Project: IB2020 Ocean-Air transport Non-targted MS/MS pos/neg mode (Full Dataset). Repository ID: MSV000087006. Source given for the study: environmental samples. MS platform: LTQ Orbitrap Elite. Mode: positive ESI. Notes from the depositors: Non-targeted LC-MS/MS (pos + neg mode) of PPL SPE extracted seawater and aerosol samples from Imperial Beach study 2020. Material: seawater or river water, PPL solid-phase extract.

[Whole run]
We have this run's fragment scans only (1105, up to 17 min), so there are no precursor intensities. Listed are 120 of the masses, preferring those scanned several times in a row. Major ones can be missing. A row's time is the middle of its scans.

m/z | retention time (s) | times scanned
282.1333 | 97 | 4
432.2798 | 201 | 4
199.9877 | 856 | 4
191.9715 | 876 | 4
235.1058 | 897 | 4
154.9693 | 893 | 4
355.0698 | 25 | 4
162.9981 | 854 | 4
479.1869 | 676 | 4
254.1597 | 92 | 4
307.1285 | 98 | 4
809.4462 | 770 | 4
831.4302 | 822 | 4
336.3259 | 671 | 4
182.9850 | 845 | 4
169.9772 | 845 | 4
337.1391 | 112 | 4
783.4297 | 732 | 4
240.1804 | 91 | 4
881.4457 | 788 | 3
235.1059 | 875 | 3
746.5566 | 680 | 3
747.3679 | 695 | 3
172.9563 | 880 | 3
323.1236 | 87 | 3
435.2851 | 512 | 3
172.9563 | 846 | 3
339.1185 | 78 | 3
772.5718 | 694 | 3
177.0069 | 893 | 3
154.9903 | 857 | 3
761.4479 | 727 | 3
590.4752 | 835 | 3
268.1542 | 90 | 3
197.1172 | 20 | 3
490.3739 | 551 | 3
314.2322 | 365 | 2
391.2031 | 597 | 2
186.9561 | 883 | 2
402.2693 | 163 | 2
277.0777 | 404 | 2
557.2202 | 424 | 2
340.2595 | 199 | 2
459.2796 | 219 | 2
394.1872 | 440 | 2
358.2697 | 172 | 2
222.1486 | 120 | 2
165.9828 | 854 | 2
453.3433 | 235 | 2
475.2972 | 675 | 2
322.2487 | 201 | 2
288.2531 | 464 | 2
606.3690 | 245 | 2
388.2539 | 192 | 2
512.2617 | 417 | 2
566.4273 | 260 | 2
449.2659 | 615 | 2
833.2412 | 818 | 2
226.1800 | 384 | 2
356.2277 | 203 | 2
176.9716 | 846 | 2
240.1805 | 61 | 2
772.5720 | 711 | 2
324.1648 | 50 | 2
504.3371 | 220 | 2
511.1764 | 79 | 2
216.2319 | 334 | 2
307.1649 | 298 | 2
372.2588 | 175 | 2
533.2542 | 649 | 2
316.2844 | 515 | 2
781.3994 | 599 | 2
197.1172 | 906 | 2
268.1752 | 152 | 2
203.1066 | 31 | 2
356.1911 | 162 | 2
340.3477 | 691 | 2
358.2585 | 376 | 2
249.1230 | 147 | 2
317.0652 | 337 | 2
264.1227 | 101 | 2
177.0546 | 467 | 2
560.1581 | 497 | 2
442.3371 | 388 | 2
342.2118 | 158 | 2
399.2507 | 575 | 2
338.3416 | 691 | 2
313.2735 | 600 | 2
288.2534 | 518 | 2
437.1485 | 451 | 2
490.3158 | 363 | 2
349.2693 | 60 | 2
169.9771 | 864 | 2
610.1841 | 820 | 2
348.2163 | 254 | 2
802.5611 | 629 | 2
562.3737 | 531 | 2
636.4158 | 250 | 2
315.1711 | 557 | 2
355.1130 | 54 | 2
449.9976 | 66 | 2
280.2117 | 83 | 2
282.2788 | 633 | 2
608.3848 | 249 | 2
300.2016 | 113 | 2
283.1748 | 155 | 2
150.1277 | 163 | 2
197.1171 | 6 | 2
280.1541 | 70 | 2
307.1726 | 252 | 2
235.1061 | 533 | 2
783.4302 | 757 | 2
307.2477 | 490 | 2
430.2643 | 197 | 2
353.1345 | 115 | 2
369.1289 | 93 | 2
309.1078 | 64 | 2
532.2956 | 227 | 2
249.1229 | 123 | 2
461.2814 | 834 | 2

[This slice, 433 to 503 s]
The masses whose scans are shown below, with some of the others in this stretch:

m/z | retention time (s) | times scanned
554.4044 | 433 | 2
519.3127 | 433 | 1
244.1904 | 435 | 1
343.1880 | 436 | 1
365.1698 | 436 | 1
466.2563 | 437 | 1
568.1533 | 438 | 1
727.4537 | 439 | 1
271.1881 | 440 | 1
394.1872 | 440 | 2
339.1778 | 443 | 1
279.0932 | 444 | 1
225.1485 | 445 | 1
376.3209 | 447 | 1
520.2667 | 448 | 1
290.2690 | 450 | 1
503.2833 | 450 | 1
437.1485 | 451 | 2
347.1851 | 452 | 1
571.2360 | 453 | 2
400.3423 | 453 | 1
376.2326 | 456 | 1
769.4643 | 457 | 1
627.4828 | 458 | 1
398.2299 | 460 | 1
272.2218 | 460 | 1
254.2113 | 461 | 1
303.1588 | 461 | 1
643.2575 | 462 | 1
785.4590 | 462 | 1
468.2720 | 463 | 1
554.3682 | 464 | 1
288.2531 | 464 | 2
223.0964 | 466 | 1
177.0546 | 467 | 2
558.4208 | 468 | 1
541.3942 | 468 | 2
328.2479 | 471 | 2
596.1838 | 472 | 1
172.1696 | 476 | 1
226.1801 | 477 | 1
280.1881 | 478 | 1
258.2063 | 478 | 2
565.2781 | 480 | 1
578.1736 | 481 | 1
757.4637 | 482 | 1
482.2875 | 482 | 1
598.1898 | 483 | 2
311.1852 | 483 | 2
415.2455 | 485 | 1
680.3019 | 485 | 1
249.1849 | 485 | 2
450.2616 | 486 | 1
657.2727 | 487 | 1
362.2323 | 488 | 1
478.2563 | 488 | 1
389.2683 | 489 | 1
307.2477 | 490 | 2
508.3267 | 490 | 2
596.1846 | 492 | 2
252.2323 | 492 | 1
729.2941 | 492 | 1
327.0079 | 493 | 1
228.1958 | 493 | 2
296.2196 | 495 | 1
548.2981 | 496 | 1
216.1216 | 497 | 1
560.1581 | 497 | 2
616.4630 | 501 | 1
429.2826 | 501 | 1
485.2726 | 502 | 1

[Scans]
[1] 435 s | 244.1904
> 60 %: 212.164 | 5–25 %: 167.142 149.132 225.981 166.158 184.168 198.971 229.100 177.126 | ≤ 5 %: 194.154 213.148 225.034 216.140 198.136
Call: Likely formula C13H25NO3 ([M+H]+, ion C13H26NO3+). Estimated probability 0.86.
Peak assignments: 149.132 C11H17+; 166.158 C11H20N+ (C2H6O3 lost); 167.142 C11H19O+ (C2H7NO2 lost); 177.126 C12H17O+; 184.168 C11H22NO+ (C2H4O2 lost); 194.154 C12H20NO+; 212.164 C12H22NO2+ (CH4O lost)

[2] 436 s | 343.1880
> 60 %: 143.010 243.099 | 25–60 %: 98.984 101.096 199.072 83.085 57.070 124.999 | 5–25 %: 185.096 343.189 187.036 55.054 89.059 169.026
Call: Likely formula C14H31O7P ([M+H]+, ion C14H32O7P+). Estimated probability 0.95. Class: Organic phosphoric acids and derivatives.
Peak assignments: 55.054 C4H7+; 57.070 C4H9+; 83.085 C6H11+; 89.059 C4H9O2+; 98.984 H4O4P+; 101.096 C6H13O+; 124.999 C2H6O4P+; 143.010 C2H8O5P+; 169.026 C4H10O5P+; 185.096 C13H13O+; 187.036 C4H12O6P+; 199.072 C6H16O5P+; 243.099 C8H20O6P+; 343.189 C14H32O7P+ precursor

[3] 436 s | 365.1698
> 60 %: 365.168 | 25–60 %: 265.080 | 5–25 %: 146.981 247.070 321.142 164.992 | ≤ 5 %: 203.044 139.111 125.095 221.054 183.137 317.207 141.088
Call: Elutes with scan 2, and the two masses fit one molecule, C14H31O7P, as [M+H]+ there and [M+Na]+ here. Likely bis(2-butoxyethyl) 2-hydroxyethyl phosphate, CCCCOCCOP(=O)(OCCO)OCCOCCCC (C14H31O7P, [M+Na]+). Estimated probability 0.73.
Possible structures for C14H31O7P [M+Na]+ (probability): bis(2-butoxyethyl) 2-hydroxyethyl phosphate, CCCCOCCOP(=O)(OCCO)OCCOCCCC 0.73; none of these 0.27
Peak assignments: 125.095 C8H13O+; 139.111 C9H15O+; 146.981 C2H5NaO4P+; 164.992 C2H7NaO5P+; 183.137 C11H19O2+; 203.044 C6H13NaO4P+; 221.054 C6H15NaO5P+; 247.070 C8H17NaO5P+; 265.080 C8H19NaO6P+; 321.142 C12H27NaO6P+ (C2H4O lost); 365.168 C14H31NaO7P+ precursor

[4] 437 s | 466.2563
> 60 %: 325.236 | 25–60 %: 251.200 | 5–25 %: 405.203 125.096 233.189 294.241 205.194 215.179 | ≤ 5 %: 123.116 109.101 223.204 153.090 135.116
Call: Ion formula C21H41NO8P+; adduct and structure open. Estimated probability 0.94. Class: Glycerophospholipids.
Peak assignments: 125.096 C8H13O+; 205.194 C15H25+; 215.179 C16H23+; 233.189 C16H25O+; 251.200 C16H27O2+; 294.241 C18H32NO2+; 325.236 C19H33O4+; 405.203 C19H34O7P+ (C2H7NO lost)

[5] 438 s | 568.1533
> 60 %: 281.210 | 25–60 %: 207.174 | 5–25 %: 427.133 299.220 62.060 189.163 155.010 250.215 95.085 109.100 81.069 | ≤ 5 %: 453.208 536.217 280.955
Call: Precursor loses C2H8NO4P to 427.133. By mass alone: 109.100 C8H13+, 95.085 C7H11+, 81.069 C6H9+, 62.060 C2H8NO+. Candidate ion formulas, none certain: C20H31N3O14P+, score 0.40.

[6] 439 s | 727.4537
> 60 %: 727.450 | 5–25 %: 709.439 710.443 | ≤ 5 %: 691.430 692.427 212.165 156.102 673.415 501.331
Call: Likely formula C41H62N2O9 ([M+H]+, ion C41H63N2O9+). Estimated probability 0.76.
Peak assignments: 156.102 C8H14NO2+; 691.430 C41H59N2O7+ (2 H2O lost); 709.439 C41H61N2O8+ (H2O lost); 727.450 C41H63N2O9+ precursor

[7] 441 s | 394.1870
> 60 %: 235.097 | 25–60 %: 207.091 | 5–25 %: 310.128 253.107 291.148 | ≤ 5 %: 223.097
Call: Likely formula C21H23N5O3 ([M+H]+, ion C21H24N5O3+). Estimated probability 0.97.
Possible structures for C21H23N5O3 [M+H]+ (probability): CCCCC(=O)N(CC(=O)O)Cc1ccc(-c2ccccc2-c2nn[nH]n2)cc1 0.49; CCCCC(=O)OCC(=O)NCc1ccc(-c2ccccc2-c2nn[nH]n2)cc1 0.04; none of these 0.47
Peak assignments: 207.091 C14H11N2+; 235.097 C14H11N4+; 253.107 C14H13N4O+; 291.148 C19H19N2O+; 310.128 C16H16N5O2+ (C5H8O lost)

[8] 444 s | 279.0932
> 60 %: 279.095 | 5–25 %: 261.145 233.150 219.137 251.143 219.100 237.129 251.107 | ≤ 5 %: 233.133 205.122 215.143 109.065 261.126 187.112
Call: By mass alone: 109.065 C7H9O+.

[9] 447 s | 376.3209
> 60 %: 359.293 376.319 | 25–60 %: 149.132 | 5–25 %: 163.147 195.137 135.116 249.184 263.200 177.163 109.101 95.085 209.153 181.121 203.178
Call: Ion formula C24H42NO2+; adduct and structure open. Estimated probability 1.00.
Peak assignments: 95.085 C7H11+; 109.101 C8H13+; 135.116 C10H15+; 149.132 C11H17+; 163.147 C12H19+; 177.163 C13H21+; 181.121 C11H17O2+; 195.137 C12H19O2+; 203.178 C15H23+; 209.153 C13H21O2+; 249.184 C16H25O2+; 263.200 C17H27O2+; 359.293 C24H39O2+ (NH3 lost); 376.319 C24H42NO2+ precursor

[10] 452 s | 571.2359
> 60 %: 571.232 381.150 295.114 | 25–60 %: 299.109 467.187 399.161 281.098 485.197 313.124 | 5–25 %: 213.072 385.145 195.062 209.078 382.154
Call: Likely formula C25H40O13 ([M+Na]+, ion C25H40NaO13+). Estimated probability 0.95. Class: Carboxylic acids and derivatives.
Possible structures for C25H40O13 [M+Na]+ (probability): COC(=O)CC(C)OC(=O)CC(C)OC(=O)CC(C)OC(=O)CC(C)OC(=O)CC(C)OC(=O)CC(C)O (in silico) 0.18; CCC(O)C(=O)OC(CC)C(=O)OC(CC)C(=O)OC(CC)C(=O)OC(CC)C(=O)OC(CC)C(=O)OC 0.04; none of these 0.78
Peak assignments: 195.062 C8H12NaO4+; 209.078 C9H14NaO4+; 213.072 C8H14NaO5+; 281.098 C12H18NaO6+; 295.114 C13H20NaO6+; 299.109 C12H20NaO7+; 313.124 C13H22NaO7+; 381.150 C17H26NaO8+; 385.145 C16H26NaO9+; 399.161 C17H28NaO9+; 467.187 C21H32NaO10+; 485.197 C21H34NaO11+ (C4H6O2 lost); 571.232 C25H40NaO13+ precursor

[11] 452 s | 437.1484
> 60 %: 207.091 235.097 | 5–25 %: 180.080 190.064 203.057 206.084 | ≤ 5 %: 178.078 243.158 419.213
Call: [M+H]+ of C22H21ClN6O2. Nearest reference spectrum Losartan carboxylic acid, OC(=O)c1c(Cl)nc(CCCC)n1Cc1ccc(-c2ccccc2-c2nn[nH]n2)cc1; the fit is partial, so an isomer is as likely.
Peak assignments: 180.080 C13H10N+; 190.064 C14H8N+; 203.057 C8H12ClN2O2+; 207.091 C14H11N2+; 235.097 C14H11N4+

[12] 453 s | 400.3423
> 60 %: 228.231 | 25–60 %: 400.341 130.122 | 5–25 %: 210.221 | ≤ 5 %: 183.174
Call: Ion formula C23H46NO4+; adduct and structure open. Estimated probability 1.00.
Peak assignments: 130.122 C7H16NO+; 210.221 C14H28N+; 228.231 C14H30NO+; 400.341 C23H46NO4+ precursor

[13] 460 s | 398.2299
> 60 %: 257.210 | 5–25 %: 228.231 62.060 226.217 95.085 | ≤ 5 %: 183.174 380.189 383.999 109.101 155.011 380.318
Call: lysophosphatidylethanolamine; LPE 12:0; C17H36NO7P; [M+H]+.
Peak assignments: 62.060 C2H8NO+; 95.085 C7H11+; 183.174 C12H23O+; 228.231 C14H30NO+; 257.210 C15H29O3+

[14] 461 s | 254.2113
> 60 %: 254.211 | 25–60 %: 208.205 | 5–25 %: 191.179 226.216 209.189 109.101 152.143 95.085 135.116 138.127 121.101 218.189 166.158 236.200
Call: Ion formula C15H28NO2+; adduct and structure open. Estimated probability 0.99.
Peak assignments: 95.085 C7H11+; 109.101 C8H13+; 121.101 C9H13+; 135.116 C10H15+; 138.127 C9H16N+; 152.143 C10H18N+; 166.158 C11H20N+ (C4H8O2 lost); 191.179 C14H23+ (CH5NO2 lost); 208.205 C14H26N+ (CH2O2 lost); 209.189 C14H25O+ (CH3NO lost); 218.189 C15H24N+ (2 H2O lost); 226.216 C14H28NO+ (CO lost); 236.200 C15H26NO+ (H2O lost); 254.211 C15H28NO2+ precursor

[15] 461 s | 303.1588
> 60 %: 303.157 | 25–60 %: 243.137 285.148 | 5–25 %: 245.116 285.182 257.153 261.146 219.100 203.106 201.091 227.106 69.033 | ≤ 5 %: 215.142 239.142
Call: Ion formula C18H23O4+; adduct and structure open. Estimated probability 1.00.
Peak assignments: 69.033 C4H5O+; 201.091 C13H13O2+; 203.106 C13H15O2+; 215.142 C15H19O+ (C3H4O3 lost); 219.100 C13H15O3+ (C5H8O lost); 227.106 C15H15O2+ (C3H8O2 lost); 239.142 C17H19O+ (CH2O2 + H2O lost); 243.137 C16H19O2+ (C2H4O2 lost); 245.116 C15H17O3+ (C3H6O lost); 257.153 C17H21O2+ (CH2O2 lost); 261.146 C16H21O3+ (C2H2O lost); 285.148 C18H21O3+ (H2O lost); 303.157 C18H23O4+ precursor

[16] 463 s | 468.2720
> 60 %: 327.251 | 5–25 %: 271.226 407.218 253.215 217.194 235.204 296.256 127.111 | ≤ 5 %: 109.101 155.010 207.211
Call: Ion formula C21H43NO8P+; adduct and structure open. Estimated probability 1.00.
Peak assignments: 127.111 C8H15O+; 217.194 C16H25+; 235.204 C16H27O+; 253.215 C16H29O2+; 271.226 C16H31O3+; 327.251 C19H35O4+; 407.218 C19H36O7P+ (C2H7NO lost)

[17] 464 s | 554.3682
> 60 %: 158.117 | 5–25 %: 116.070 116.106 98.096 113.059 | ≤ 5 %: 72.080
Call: Ion formula C30H52NO8+; adduct and structure open. Estimated probability 0.98.
Peak assignments: 98.096 C6H12N+; 113.059 C6H9O2+; 116.070 C5H10NO2+; 116.106 C6H14NO+; 158.117 C8H16NO2+

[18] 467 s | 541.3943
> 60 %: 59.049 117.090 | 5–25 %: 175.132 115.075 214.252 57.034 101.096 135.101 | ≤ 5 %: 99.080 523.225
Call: Putatively PPG (9) (C27H56O10, [M+H]+): CC(O)COC(C)COC(C)COC(C)COC(C)COC(C)COC(C)COC(C)COC(C)CO.
Peak assignments: 57.034 C3H5O+; 59.049 C3H7O+; 99.080 C6H11O+; 101.096 C6H13O+; 115.075 C6H11O2+; 117.090 C6H13O2+; 175.132 C9H19O3+

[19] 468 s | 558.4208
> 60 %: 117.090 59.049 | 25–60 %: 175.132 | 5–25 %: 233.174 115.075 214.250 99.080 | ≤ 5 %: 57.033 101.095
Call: Comes out with scan 18, and together they fit one molecule, C27H56O10, as [M+H]+ there and [M+NH4]+ here. PPG (9), CC(O)COC(C)COC(C)COC(C)COC(C)COC(C)COC(C)COC(C)COC(C)CO; C27H56O10, [M+NH4]+. No standard was run. Estimated probability 0.94.
Possible structures for C27H56O10 [M+NH4]+ (probability): PPG (9), CC(O)COC(C)COC(C)COC(C)COC(C)COC(C)COC(C)COC(C)COC(C)CO 0.94; none of these 0.06
Peak assignments: 57.033 C3H5O+; 59.049 C3H7O+; 99.080 C6H11O+; 115.075 C6H11O2+; 117.090 C6H13O2+; 175.132 C9H19O3+; 233.174 C12H25O4+

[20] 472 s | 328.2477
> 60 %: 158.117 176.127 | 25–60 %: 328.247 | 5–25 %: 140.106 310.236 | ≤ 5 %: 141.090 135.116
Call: Level 3: C18H33NO4 | [M+H]+ | CC(C)CC1NC(=O)CCCCCCCC(C)OC(=O)CC1O or isomer.
Peak assignments: 135.116 C10H15+; 140.106 C8H14NO+; 158.117 C8H16NO2+; 176.127 C8H18NO3+; 310.236 C18H32NO3+ (H2O lost); 328.247 C18H34NO4+ precursor

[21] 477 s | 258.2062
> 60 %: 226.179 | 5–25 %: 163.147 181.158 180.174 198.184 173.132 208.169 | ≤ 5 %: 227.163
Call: Likely formula C14H27NO3 ([M+H]+, ion C14H28NO3+). Estimated probability 0.98. Class: Fatty Acyls.
Possible structures for C14H27NO3 [M+H]+ (probability): COC(=O)CCCCCCCCCCCC(N)=O (in silico) 0.09; 14-amino-14-oxotetradecanoic acid, NC(=O)CCCCCCCCCCCCC(=O)O (in silico) 0.03; none of these 0.88
Peak assignments: 163.147 C12H19+; 173.132 C13H17+; 180.174 C12H22N+ (C2H6O3 lost); 181.158 C12H21O+ (C2H7NO2 lost); 198.184 C12H24NO+ (C2H4O2 lost); 208.169 C13H22NO+; 226.179 C13H24NO2+ (CH4O lost)

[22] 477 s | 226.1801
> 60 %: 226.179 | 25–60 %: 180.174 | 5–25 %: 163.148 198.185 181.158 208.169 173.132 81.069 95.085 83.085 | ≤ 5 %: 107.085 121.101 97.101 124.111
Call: Ion formula C13H24NO2+; adduct and structure open. Estimated probability 1.00.
Peak assignments: 81.069 C6H9+; 83.085 C6H11+; 95.085 C7H11+; 97.101 C7H13+; 107.085 C8H11+; 121.101 C9H13+; 124.111 C8H14N+; 163.148 C12H19+ (CH5NO2 lost); 173.132 C13H17+ (2 H2O + NH3 lost); 180.174 C12H22N+ (CH2O2 lost); 181.158 C12H21O+ (CH3NO lost); 198.185 C12H24NO+ (CO lost); 208.169 C13H22NO+ (H2O lost); 226.179 C13H24NO2+ precursor

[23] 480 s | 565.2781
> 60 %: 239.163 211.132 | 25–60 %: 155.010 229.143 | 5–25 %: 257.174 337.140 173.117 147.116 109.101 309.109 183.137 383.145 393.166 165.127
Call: By mass alone: 173.117 C9H17O3+, 165.127 C11H17O+, 147.116 C11H15+, 109.101 C8H13+. Candidate ion formulas, none certain: C31H42NaO8+, score 0.10.

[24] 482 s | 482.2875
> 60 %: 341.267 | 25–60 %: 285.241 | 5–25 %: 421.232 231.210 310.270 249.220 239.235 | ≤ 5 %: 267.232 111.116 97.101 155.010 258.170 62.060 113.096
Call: Ion C22H45NO8P+; neutral C22H44NO8P, RDBE 2; structure open.
Peak assignments: 231.210 C17H27+; 239.235 C16H31O+; 249.220 C17H29O+; 285.241 C17H33O3+; 341.267 C20H37O4+; 421.232 C20H38O7P+ (C2H7NO lost)

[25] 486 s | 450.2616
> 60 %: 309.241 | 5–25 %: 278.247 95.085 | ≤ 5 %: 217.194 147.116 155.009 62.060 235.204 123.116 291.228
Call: Level 3: LPE 16:2 | C21H40NO7P | [M+H]+. Double-bond position and branching are not determined.
Peak assignments: 62.060 C2H8NO+; 95.085 C7H11+; 147.116 C11H15+; 155.009 C3H8O5P+; 217.194 C16H25+; 278.247 C18H32NO+; 309.241 C19H33O3+

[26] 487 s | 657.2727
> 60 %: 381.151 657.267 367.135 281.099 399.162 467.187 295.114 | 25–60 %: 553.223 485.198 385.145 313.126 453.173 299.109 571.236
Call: Likely formula C29H46O15 ([M+Na]+, ion C29H46NaO15+). Estimated probability 0.94.
Possible structures for C29H46O15 [M+Na]+ (probability): COC(=O)CC(C)OC(=O)CC(C)OC(=O)CC(C)OC(=O)CC(C)OC(=O)CC(C)OC(=O)CC(C)OC(=O)CC(C)O (in silico) 0.18; none of these 0.82
Peak assignments: 281.099 C12H18NaO6+; 295.114 C13H20NaO6+; 299.109 C12H20NaO7+; 313.126 C15H21O7+; 367.135 C16H24NaO8+; 385.145 C16H26NaO9+; 467.187 C21H32NaO10+; 553.223 C25H38NaO12+; 571.236 C27H39O13+; 657.267 C29H46NaO15+ precursor

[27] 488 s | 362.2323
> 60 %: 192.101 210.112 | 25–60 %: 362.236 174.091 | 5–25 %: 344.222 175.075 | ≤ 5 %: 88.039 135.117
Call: Likely formula C21H31NO4 ([M+H]+, ion C21H32NO4+). Estimated probability 0.71.
Peak assignments: 88.039 C3H6NO2+; 174.091 C11H12NO+; 175.075 C11H11O2+; 192.101 C11H14NO2+; 210.112 C11H16NO3+

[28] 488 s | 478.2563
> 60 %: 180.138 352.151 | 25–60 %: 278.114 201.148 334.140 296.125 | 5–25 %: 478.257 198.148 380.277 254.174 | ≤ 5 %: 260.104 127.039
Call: C22H41NO8P+ fits the precursor's mass; [M+H]+ of C22H40NO8P. Structure not assigned.
Peak assignments: 180.138 C11H18NO+; 198.148 C11H20NO2+; 201.148 C11H21O3+; 254.174 C14H24NO3+; 260.104 C11H19NO4P+; 278.114 C11H21NO5P+; 296.125 C11H23NO6P+; 334.140 C14H25NO6P+; 352.151 C14H27NO7P+; 380.277 C22H38NO4+ (H3PO4 lost); 478.257 C22H41NO8P+ precursor

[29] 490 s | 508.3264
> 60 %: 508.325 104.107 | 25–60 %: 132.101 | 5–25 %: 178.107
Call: Ion formula C28H46NO7+; adduct and structure open. Estimated probability 0.93.
Peak assignments: 104.107 C5H14NO+; 132.101 C6H14NO2+; 178.107 C7H16NO4+; 508.325 C28H46NO7+ precursor

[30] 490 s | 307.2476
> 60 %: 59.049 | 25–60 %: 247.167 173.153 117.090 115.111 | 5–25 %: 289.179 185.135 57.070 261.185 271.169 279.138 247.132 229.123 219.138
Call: Likely formula C16H34O5 ([M+H]+, ion C16H35O5+). Estimated probability 0.95.
Possible structures for C16H34O5 [M+H]+ (probability): 3-[3-[3-(3-butoxypropoxy)propoxy]propoxy]propan-1-ol, CCCCOCCCOCCCOCCCOCCCO 0.22; CCCCOCC(C)OCC(C)OCC(C)OCC(C)O 0.13; none of these 0.65
Peak assignments: 57.070 C4H9+; 59.049 C3H7O+; 115.111 C7H15O+; 117.090 C6H13O2+; 173.153 C10H21O2+

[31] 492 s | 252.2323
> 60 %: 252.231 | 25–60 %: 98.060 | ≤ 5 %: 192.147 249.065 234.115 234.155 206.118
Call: Tentative composition C16H30NO+. Estimated probability 0.77.
Peak assignments: 98.060 C5H8NO+; 252.231 C16H30NO+ precursor

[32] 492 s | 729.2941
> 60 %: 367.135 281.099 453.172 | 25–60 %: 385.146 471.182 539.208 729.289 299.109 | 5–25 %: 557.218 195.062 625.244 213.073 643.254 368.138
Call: Likely formula C32H50O17 ([M+Na]+, ion C32H50NaO17+). Estimated probability 0.99. Class: Carboxylic acids and derivatives.
Possible structures for C32H50O17 [M+Na]+ (probability): CC(O)CC(=O)OC(C)CC(=O)OC(C)CC(=O)OC(C)CC(=O)OC(C)CC(=O)OC(C)CC(=O)OC(C)CC(=O)OC(C)CC(=O)O (in silico) 0.23; none of these 0.77
Peak assignments: 195.062 C8H12NaO4+; 213.073 C8H14NaO5+; 281.099 C12H18NaO6+; 299.109 C12H20NaO7+; 367.135 C16H24NaO8+; 385.146 C16H26NaO9+; 453.172 C20H30NaO10+; 471.182 C20H32NaO11+; 539.208 C24H36NaO12+; 625.244 C28H42NaO14+; 643.254 C28H44NaO15+ (C4H6O2 lost); 729.289 C32H50NaO17+ precursor

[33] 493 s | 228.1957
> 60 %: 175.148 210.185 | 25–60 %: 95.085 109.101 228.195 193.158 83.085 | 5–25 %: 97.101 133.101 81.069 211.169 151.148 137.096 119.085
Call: Ion formula C13H26NO2+; adduct and structure open. Estimated probability 1.00.
Peak assignments: 81.069 C6H9+; 83.085 C6H11+; 95.085 C7H11+; 97.101 C7H13+; 109.101 C8H13+; 119.085 C9H11+; 133.101 C10H13+; 151.148 C11H19+ (C2H7NO2 lost); 175.148 C13H19+ (2 H2O + NH3 lost); 193.158 C13H21O+ (H2O + NH3 lost); 210.185 C13H24NO+ (H2O lost); 211.169 C13H23O2+ (NH3 lost); 228.195 C13H26NO2+ precursor

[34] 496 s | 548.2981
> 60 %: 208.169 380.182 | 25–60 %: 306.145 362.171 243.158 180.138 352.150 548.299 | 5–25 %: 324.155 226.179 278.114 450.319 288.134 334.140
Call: Precursor loses H3PO4 to 450.319. Candidate ion formulas, none certain: C26H47NO9P+, score 0.72. The first would be C26H46NO9P as [M+H]+. Assuming C26H47NO9P+: assigned ions: 450.319 C26H44NO5+, 380.182 C16H31NO7P+, 362.171 C16H29NO6P+, 352.150 C14H27NO7P+, 334.140 C14H25NO6P+, 324.155 C13H27NO6P+, 306.145 C13H25NO5P+, 288.134 C13H23NO4P+, 278.114 C11H21NO5P+, 243.158 C13H23O4+, 226.179 C13H24NO2+, 208.169 C13H22NO+, 180.138 C11H18NO+.

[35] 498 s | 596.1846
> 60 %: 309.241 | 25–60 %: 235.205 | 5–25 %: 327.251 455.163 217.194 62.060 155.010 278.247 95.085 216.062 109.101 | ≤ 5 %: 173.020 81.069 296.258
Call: Precursor loses C2H8NO4P to 455.163. By mass alone: 109.101 C8H13+, 95.085 C7H11+, 62.060 C2H8NO+. Candidate ion formulas, none certain: C22H35N3O14P+, score 0.10.

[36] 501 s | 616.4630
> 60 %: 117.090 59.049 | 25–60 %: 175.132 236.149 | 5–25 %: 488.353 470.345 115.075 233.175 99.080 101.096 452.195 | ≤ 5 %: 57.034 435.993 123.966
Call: Ion formula C30H66NO11+; adduct and structure open. Estimated probability 0.97.
Peak assignments: 59.049 C3H7O+; 99.080 C6H11O+; 101.096 C6H13O+; 115.075 C6H11O2+; 117.090 C6H13O2+; 175.132 C9H19O3+; 236.149 C10H22NO5+

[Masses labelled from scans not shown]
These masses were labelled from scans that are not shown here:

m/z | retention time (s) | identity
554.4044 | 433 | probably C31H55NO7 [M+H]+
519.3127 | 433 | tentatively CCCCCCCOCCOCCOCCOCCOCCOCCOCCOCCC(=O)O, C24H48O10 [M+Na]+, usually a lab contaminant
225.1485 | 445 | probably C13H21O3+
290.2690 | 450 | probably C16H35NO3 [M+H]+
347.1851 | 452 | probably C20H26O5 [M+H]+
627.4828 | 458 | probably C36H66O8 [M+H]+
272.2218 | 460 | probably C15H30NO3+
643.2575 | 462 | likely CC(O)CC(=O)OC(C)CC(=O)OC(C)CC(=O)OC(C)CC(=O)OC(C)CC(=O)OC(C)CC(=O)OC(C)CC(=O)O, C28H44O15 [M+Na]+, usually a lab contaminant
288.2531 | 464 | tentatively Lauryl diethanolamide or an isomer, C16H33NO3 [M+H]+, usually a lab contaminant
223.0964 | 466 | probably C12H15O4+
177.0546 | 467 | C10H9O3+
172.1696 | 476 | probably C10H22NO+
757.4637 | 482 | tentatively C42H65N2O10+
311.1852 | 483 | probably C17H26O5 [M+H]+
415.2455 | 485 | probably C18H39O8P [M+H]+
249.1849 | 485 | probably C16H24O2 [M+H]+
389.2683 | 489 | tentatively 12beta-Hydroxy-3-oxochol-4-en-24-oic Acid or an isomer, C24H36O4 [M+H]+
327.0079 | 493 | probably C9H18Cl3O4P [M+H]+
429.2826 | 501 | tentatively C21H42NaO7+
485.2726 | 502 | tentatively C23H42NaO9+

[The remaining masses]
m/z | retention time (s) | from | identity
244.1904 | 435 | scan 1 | probably C13H25NO3 [M+H]+
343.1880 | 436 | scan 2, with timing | probably [M+H]+ of the molecule that gives 365.1698 (likely bis(2-butoxyethyl) 2-hydroxyethyl phosphate), usually a lab contaminant
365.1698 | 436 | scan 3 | likely bis(2-butoxyethyl) 2-hydroxyethyl phosphate, C14H31O7P [M+Na]+, usually a lab contaminant
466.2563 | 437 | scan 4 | C21H41NO8P+
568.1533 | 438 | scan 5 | unlabelled
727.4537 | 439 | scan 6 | probably C41H62N2O9 [M+H]+
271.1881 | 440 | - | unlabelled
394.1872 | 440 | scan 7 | probably C21H23N5O3 [M+H]+
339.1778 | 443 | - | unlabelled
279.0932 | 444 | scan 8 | unlabelled
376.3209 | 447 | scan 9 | C24H42NO2+
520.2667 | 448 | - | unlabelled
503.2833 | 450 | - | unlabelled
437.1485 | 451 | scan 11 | tentatively Losartan carboxylic acid or an isomer, C22H21ClN6O2 [M+H]+
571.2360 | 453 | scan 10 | probably C25H40O13 [M+Na]+
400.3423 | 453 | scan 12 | C23H46NO4+
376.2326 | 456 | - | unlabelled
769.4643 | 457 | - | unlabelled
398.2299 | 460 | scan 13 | LPE 12:0, C17H36NO7P [M+H]+
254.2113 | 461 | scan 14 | C15H28NO2+
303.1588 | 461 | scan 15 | C18H23O4+
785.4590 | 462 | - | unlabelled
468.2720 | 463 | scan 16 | C21H43NO8P+
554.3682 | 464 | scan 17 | C30H52NO8+
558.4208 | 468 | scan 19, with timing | probably [M+NH4]+ of the molecule that gives 541.3942 (putatively PPG (9)), usually a lab contaminant
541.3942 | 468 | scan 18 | putatively PPG (9), C27H56O10 [M+H]+, usually a lab contaminant
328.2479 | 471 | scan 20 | tentatively CC(C)CC1NC(=O)CCCCCCCC(C)OC(=O)CC1O or an isomer, C18H33NO4 [M+H]+
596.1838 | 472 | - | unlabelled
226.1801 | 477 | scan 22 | C13H24NO2+
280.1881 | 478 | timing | probably [M+Na]+ of the molecule that gives 258.2063 (C14H27NO3)
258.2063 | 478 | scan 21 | probably C14H27NO3 [M+H]+
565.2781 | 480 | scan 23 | unlabelled
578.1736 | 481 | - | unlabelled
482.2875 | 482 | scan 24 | C22H45NO8P+
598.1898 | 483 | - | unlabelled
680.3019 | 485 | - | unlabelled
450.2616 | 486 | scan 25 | LPE 16:2, C21H40NO7P [M+H]+
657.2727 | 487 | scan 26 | probably C29H46O15 [M+Na]+
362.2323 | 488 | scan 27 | probably C21H31NO4 [M+H]+
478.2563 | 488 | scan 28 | probably C22H40NO8P [M+H]+
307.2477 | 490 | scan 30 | probably C16H34O5 [M+H]+
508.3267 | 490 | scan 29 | C28H46NO7+
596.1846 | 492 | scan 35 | unlabelled
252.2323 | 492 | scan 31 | tentatively C16H30NO+
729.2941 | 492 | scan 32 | probably C32H50O17 [M+Na]+
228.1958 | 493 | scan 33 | C13H26NO2+
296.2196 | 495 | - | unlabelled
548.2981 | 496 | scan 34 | unlabelled
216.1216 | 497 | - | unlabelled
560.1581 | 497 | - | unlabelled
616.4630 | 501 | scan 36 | C30H66NO11+

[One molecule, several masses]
- At 436 s, 2 masses probably come from one molecule, likely bis(2-butoxyethyl) 2-hydroxyethyl phosphate (C14H31O7P), usually a lab contaminant: 365.1698 [M+Na]+ and 343.1880 [M+H]+.
- At 468 s, 2 masses probably come from one molecule, putatively PPG (9) (C27H56O10), usually a lab contaminant: 541.3942 [M+H]+ and 558.4208 [M+NH4]+.
- At 478 s, 2 masses probably come from one molecule, C14H27NO3: 258.2063 [M+H]+ and 280.1881 [M+Na]+.